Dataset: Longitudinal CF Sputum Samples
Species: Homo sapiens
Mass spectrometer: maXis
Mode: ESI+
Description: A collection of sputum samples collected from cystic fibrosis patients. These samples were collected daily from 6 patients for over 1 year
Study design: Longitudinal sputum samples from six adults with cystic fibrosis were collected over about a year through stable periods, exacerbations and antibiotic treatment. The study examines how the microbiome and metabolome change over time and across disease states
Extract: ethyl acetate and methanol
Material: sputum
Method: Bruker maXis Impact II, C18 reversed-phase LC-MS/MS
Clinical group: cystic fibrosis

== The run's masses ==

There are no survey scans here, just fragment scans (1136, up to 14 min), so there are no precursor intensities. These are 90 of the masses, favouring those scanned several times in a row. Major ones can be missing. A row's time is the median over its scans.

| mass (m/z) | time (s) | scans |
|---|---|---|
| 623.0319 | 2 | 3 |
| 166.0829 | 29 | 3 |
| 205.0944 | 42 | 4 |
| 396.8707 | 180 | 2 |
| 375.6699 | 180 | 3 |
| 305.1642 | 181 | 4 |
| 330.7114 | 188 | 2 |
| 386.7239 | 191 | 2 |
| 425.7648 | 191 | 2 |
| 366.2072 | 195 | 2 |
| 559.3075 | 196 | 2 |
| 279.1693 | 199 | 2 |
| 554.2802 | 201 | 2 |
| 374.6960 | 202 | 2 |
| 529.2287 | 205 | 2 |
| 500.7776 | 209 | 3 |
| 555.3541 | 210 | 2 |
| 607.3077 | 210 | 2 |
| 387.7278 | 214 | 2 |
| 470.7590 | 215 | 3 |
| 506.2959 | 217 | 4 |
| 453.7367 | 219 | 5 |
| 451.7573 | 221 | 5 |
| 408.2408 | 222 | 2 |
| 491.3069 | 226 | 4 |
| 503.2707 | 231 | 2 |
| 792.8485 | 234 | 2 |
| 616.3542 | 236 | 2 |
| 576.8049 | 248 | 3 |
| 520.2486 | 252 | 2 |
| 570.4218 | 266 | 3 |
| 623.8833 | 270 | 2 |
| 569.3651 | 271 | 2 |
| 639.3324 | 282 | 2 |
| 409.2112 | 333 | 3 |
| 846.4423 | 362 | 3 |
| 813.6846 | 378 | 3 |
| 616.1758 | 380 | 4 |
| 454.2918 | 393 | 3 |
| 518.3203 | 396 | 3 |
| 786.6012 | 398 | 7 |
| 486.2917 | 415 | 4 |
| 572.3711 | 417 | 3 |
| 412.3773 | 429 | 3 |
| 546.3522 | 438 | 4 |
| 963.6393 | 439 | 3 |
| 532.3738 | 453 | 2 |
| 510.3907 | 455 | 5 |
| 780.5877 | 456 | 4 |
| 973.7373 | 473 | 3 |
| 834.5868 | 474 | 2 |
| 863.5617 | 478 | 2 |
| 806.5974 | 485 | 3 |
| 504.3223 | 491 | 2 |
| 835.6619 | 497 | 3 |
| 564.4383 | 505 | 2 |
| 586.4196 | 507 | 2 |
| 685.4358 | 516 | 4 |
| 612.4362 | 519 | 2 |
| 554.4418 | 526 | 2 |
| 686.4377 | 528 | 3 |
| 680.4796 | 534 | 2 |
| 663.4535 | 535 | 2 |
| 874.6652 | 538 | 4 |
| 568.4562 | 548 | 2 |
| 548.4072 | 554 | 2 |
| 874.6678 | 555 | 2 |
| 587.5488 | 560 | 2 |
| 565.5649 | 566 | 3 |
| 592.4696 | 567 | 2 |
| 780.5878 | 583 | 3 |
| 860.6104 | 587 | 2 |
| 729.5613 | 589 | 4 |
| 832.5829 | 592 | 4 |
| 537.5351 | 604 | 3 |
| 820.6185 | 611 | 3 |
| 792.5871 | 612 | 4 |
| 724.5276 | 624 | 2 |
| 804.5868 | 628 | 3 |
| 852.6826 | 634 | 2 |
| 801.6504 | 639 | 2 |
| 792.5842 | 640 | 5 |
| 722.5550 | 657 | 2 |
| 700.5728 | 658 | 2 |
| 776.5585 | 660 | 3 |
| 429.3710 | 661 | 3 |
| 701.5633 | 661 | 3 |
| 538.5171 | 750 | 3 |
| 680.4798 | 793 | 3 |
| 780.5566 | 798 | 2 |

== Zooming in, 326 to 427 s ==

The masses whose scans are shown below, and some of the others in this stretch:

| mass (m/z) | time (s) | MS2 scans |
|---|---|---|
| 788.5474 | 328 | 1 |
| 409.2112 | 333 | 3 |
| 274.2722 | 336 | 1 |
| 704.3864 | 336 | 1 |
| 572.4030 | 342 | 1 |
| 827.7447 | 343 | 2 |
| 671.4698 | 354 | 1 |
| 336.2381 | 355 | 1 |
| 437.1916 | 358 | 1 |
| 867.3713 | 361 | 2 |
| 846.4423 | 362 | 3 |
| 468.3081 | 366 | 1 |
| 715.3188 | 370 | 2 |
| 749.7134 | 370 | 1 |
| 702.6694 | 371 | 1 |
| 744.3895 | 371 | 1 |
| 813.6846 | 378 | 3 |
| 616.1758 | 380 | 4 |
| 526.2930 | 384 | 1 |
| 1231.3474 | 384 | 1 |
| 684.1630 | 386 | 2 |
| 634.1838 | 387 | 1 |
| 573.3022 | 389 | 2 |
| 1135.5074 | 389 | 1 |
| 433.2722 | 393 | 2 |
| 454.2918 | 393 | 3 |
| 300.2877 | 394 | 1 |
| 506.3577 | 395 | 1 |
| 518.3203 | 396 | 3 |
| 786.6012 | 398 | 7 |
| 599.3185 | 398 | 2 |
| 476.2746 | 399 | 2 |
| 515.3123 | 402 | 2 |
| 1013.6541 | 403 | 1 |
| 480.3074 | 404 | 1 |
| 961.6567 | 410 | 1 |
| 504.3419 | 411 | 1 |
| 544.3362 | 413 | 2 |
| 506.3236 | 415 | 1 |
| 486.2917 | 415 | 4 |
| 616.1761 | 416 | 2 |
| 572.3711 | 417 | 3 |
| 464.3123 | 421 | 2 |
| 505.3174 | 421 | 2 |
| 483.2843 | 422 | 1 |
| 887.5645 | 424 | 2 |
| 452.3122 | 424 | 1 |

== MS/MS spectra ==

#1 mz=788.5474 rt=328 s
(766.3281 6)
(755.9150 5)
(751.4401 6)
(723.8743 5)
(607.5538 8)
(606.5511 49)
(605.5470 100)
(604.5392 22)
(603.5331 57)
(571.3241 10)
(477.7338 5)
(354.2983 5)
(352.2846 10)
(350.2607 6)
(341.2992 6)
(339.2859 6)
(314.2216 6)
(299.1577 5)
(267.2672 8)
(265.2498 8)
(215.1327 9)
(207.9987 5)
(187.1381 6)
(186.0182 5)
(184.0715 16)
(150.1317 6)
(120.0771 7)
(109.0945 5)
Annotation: A weak lead: PS 36:2, C42H78NO10P, [M+H]+. A better scan would help confirm this.
Peak assignments: 605.5470 C39H73O4+; 603.5331 C39H71O4+; 354.2983 C21H40NO3+; 352.2846 C21H38NO3+; 339.2859 C21H39O3+; 267.2672 C18H35O+; 265.2498 C18H33O+; 207.9987 C5H7NO6P+

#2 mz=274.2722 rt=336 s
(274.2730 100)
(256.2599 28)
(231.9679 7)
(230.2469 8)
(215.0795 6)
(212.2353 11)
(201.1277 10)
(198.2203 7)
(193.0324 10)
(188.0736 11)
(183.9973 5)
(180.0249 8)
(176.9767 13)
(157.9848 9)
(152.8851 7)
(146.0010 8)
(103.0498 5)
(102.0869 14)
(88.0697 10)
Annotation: Composition C16H36NO2+; not identified further. A better scan would help confirm this.

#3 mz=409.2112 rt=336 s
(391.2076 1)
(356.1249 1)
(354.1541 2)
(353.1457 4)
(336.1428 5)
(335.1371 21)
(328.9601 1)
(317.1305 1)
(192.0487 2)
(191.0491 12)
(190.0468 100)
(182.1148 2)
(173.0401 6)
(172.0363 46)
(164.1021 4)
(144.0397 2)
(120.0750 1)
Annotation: Best ion formula, uncertain: C24H29N2O4+. A better scan would help confirm this. Some main peaks are unassigned, so the spectrum may be mixed.

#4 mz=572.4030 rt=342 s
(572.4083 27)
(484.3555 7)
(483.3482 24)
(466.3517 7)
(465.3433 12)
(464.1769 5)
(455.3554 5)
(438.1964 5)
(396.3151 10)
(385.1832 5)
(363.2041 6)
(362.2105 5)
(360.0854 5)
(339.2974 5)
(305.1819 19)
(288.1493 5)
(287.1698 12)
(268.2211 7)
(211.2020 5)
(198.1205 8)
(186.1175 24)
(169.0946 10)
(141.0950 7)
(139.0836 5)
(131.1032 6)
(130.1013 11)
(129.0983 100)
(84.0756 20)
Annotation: Composition C28H54N5O7+; not identified further. A better scan would help confirm this.

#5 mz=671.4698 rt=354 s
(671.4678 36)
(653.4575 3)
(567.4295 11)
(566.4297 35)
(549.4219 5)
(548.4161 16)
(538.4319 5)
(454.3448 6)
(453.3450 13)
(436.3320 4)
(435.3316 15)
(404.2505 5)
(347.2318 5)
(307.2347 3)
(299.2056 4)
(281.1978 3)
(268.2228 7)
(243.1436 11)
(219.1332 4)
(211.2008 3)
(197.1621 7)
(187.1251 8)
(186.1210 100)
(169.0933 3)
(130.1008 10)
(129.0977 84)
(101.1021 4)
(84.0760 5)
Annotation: Likely formula C33H62N6O8 ([M+H]+, ion C33H63N6O8+).
Peak assignments: 671.4678 precursor; 567.4295 C27H59N4O8+; 566.4297 C30H56N5O5+; 454.3448 C21H48N3O7+; 404.2505 C17H34N5O6+; 347.2318 C20H31N2O3+; 243.1436 C10H19N4O3+

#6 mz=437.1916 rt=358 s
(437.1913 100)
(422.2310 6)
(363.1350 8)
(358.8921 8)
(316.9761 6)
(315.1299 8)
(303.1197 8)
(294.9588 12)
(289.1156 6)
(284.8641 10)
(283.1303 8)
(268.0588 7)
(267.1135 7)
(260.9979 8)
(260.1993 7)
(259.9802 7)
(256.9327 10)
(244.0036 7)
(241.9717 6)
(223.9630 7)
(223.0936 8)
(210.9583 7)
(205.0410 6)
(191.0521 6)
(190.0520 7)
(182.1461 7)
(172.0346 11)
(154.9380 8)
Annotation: Best ion formula, uncertain: C24H30NaO6+. A better scan would help confirm this.

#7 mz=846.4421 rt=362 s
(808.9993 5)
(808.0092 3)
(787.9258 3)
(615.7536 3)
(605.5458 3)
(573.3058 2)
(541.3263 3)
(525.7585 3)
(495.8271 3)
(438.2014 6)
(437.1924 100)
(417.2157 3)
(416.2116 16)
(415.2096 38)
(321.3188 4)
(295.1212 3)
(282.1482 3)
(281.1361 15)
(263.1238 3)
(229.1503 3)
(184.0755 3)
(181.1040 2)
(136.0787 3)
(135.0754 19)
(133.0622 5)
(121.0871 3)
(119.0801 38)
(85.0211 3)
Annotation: Tentatively Austinoneol, C=C1C2(C)CC3=C(C)C4(C=CC(=O)OC4(C)C)CCC3(C)C1(C(=O)OC)C(=O)C2O or a related isomer (C24H30O6, [2M+NH4]+). Another ion of the same compound would help confirm this.
Peak assignments: 415.2096 C24H31O6+; 281.1361 C15H21O5+

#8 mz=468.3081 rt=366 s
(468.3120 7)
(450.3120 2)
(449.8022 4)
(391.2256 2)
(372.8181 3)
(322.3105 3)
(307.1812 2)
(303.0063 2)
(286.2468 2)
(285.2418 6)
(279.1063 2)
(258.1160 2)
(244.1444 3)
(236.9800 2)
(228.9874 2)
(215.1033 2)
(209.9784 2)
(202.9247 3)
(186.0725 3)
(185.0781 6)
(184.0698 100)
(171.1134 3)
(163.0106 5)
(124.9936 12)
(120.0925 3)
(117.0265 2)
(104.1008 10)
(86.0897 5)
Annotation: Best ion formula, uncertain: C22H47NO7P+.

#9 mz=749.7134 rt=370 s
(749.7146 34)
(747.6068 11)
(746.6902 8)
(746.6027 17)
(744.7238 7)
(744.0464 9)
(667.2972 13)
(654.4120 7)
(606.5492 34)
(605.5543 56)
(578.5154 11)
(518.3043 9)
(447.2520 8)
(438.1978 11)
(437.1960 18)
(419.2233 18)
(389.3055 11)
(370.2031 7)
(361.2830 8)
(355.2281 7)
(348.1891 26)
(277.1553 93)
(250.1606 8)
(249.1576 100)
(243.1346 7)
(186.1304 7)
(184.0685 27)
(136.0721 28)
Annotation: Tentative formulas, best first: C47H93N2O4+, score 0.56. Under C47H93N2O4+: fragment formulas: 606.5492 C38H72NO4+, 578.5154 C36H68NO4+, 389.3055 C25H41O3+, 361.2830 C22H37N2O2+, 249.1576 C14H21N2O2+, 243.1346 C11H19N2O4+.

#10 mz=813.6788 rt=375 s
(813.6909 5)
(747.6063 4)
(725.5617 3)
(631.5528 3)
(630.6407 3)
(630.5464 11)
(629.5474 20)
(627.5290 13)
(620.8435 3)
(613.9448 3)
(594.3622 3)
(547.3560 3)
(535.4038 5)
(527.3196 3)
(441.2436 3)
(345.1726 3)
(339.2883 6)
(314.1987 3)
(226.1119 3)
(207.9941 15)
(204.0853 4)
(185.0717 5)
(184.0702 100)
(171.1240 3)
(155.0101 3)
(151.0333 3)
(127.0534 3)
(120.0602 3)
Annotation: Composition C47H94N2O6P+; not identified further.

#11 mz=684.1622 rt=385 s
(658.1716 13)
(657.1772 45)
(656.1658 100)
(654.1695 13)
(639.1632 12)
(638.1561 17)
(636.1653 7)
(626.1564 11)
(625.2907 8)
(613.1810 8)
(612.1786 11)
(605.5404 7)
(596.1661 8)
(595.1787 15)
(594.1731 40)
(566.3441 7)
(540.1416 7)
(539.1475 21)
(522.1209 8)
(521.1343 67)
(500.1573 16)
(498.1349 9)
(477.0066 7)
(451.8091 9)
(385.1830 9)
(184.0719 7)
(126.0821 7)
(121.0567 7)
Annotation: Best ion formula, uncertain: C41H27NNaO8+.
Peak assignments: 656.1658 C40H27NNaO7+ (loss of CO); 638.1561 C40H25NNaO6+ (loss of CH2O2); 498.1349 C32H20NO5+

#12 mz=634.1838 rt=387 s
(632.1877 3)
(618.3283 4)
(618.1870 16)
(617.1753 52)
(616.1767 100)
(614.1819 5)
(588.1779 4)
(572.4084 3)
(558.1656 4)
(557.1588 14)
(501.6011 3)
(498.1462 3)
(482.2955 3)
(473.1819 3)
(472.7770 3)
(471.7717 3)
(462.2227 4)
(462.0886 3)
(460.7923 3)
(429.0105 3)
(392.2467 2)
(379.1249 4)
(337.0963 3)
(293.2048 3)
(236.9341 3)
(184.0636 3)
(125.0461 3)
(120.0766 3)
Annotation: Ion C26H31F3N3O12+; neutral C26H30F3N3O12, RDBE 12; structure open.
Peak assignments: 616.1767 C26H29F3N3O11+ (loss of H2O); 614.1819 C26H30F2N3O12+ (loss of HF); 558.1656 C24H27F3N3O9+ (loss of C2H4O3)

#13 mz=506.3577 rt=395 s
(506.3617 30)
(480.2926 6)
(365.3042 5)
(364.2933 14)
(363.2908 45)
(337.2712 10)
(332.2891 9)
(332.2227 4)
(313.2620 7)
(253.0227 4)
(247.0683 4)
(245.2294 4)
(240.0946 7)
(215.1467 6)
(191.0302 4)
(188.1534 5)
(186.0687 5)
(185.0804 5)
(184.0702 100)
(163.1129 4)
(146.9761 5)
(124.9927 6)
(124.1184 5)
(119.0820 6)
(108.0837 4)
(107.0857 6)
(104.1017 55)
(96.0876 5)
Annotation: Composition C26H53NO6P+; not identified further. A better scan would help confirm this. Some main peaks are unassigned, so the spectrum may be mixed.

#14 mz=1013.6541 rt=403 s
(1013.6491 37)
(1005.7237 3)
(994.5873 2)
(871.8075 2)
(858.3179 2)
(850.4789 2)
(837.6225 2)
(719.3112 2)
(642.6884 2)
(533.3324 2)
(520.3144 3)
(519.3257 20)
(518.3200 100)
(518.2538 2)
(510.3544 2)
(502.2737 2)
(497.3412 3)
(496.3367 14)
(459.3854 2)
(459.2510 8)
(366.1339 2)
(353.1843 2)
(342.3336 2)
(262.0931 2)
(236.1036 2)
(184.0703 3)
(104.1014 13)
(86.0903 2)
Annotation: Composition C48H100N2NaO14P2+; not identified further. Likely class: Glycerophospholipids.

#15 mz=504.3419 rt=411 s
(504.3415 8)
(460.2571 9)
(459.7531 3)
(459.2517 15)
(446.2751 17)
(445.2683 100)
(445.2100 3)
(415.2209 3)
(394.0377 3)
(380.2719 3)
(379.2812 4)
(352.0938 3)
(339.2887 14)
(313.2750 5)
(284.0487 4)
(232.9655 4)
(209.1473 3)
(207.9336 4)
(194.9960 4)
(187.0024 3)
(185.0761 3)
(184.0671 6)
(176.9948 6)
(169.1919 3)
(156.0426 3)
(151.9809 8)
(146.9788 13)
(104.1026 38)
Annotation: Likely formula C24H52NO6P ([M+Na]+, ion C24H52NNaO6P+). Likely class: Glycerophospholipids. Another ion of the same compound would help confirm this.
Peak assignments: 504.3415 precursor; 445.2683 C21H43NaO6P+ (loss of C3H9N)

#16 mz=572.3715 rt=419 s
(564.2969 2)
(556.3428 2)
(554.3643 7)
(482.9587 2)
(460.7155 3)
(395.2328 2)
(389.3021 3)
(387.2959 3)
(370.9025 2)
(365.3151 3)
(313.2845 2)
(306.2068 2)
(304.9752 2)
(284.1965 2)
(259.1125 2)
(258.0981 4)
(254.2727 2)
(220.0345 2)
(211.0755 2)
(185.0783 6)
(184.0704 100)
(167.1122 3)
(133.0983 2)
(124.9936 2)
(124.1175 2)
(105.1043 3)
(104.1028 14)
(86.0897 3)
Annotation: Composition C30H55NO7P+; not identified further.

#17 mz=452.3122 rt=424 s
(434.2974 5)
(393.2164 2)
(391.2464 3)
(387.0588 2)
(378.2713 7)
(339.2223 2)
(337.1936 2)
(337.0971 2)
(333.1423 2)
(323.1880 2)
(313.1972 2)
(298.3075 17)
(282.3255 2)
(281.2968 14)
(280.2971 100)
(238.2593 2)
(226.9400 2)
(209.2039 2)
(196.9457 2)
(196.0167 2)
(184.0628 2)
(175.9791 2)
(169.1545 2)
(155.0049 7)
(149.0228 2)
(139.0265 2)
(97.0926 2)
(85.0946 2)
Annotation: Probably LPE O-17:1, C22H46NO6P, as [M+H]+.
Peak assignments: 298.3075 C19H40NO+; 280.2971 C19H38N+

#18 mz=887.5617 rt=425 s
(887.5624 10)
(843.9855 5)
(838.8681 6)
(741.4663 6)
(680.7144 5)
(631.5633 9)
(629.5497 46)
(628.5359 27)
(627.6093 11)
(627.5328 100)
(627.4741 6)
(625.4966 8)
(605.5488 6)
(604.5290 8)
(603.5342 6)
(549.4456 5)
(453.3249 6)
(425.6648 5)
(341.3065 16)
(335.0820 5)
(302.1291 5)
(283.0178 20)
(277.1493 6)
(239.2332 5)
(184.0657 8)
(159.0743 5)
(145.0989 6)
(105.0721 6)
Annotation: Probably PI 38:4, C47H83O13P, as [M+H]+.
Peak assignments: 887.5624 precursor; 741.4663 C40H70O10P+; 631.5633 C41H75O4+; 629.5497 C41H73O4+; 627.6093 C43H79O2+; 627.5328 C41H71O4+; 627.4741 C36H68O6P+; 605.5488 C39H73O4+; 603.5342 C39H71O4+; 341.3065 C21H41O3+

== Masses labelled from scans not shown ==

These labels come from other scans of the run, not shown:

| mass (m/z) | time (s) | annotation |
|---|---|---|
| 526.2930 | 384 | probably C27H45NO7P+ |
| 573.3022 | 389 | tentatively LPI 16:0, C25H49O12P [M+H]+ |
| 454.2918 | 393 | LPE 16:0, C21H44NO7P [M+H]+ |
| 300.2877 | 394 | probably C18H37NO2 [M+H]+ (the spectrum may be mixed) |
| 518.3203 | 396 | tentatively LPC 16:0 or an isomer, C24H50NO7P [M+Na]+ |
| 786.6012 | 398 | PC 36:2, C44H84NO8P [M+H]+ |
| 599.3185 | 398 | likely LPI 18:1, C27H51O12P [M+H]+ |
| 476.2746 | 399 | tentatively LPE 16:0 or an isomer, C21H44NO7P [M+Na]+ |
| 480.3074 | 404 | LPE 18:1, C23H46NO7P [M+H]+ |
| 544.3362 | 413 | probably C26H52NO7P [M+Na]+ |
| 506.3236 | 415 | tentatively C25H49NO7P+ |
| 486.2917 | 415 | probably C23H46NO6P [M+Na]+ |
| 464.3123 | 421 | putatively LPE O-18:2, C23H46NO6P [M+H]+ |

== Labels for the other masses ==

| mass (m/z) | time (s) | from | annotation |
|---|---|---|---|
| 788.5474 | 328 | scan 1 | tentatively PS 36:2, C42H78NO10P [M+H]+ |
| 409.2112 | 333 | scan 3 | tentatively C24H29N2O4+ (the spectrum may be mixed) |
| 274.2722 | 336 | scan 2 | probably C16H36NO2+ |
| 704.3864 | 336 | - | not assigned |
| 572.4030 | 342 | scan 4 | probably C28H54N5O7+ |
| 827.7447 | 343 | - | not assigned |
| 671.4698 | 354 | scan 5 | probably C33H62N6O8 [M+H]+ |
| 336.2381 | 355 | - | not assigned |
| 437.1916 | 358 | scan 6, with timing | probably [M+Na]+ of the molecule that gives 846.4423 (tentatively Austinoneol or an isomer) |
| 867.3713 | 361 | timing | probably [2M+K]+ of the molecule that gives 846.4423 (tentatively Austinoneol or an isomer) |
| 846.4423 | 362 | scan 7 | tentatively Austinoneol or an isomer, C24H30O6 [2M+NH4]+ |
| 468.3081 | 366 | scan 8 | tentatively C22H47NO7P+ |
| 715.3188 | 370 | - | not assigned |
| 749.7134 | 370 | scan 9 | not assigned |
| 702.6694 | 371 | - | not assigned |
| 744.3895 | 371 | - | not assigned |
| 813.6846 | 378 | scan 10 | probably C47H94N2O6P+ |
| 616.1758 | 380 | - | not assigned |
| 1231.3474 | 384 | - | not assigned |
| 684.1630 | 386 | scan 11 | tentatively C41H27NNaO8+ |
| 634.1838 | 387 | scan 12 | C26H31F3N3O12+ |
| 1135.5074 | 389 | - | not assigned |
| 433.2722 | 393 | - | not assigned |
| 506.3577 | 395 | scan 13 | probably C26H53NO6P+ (the spectrum may be mixed) |
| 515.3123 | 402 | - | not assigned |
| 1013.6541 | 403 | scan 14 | C48H100N2NaO14P2+ |
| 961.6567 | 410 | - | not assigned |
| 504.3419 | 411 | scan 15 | probably C24H52NO6P [M+Na]+ |
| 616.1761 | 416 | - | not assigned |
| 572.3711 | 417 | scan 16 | probably C30H55NO7P+ |
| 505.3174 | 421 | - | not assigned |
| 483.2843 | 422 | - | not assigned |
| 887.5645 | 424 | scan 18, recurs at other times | likely PI 38:4, C47H83O13P [M+H]+ (perhaps background, or a peak's tail) |
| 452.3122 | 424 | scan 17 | likely LPE O-17:1, C22H46NO6P [M+H]+ |

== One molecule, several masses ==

- At 362 s, 3 masses probably come from one molecule, tentatively Austinoneol or an isomer (C24H30O6): 846.4423 [2M+NH4]+, 437.1916 [M+Na]+ and 867.3713 [2M+K]+.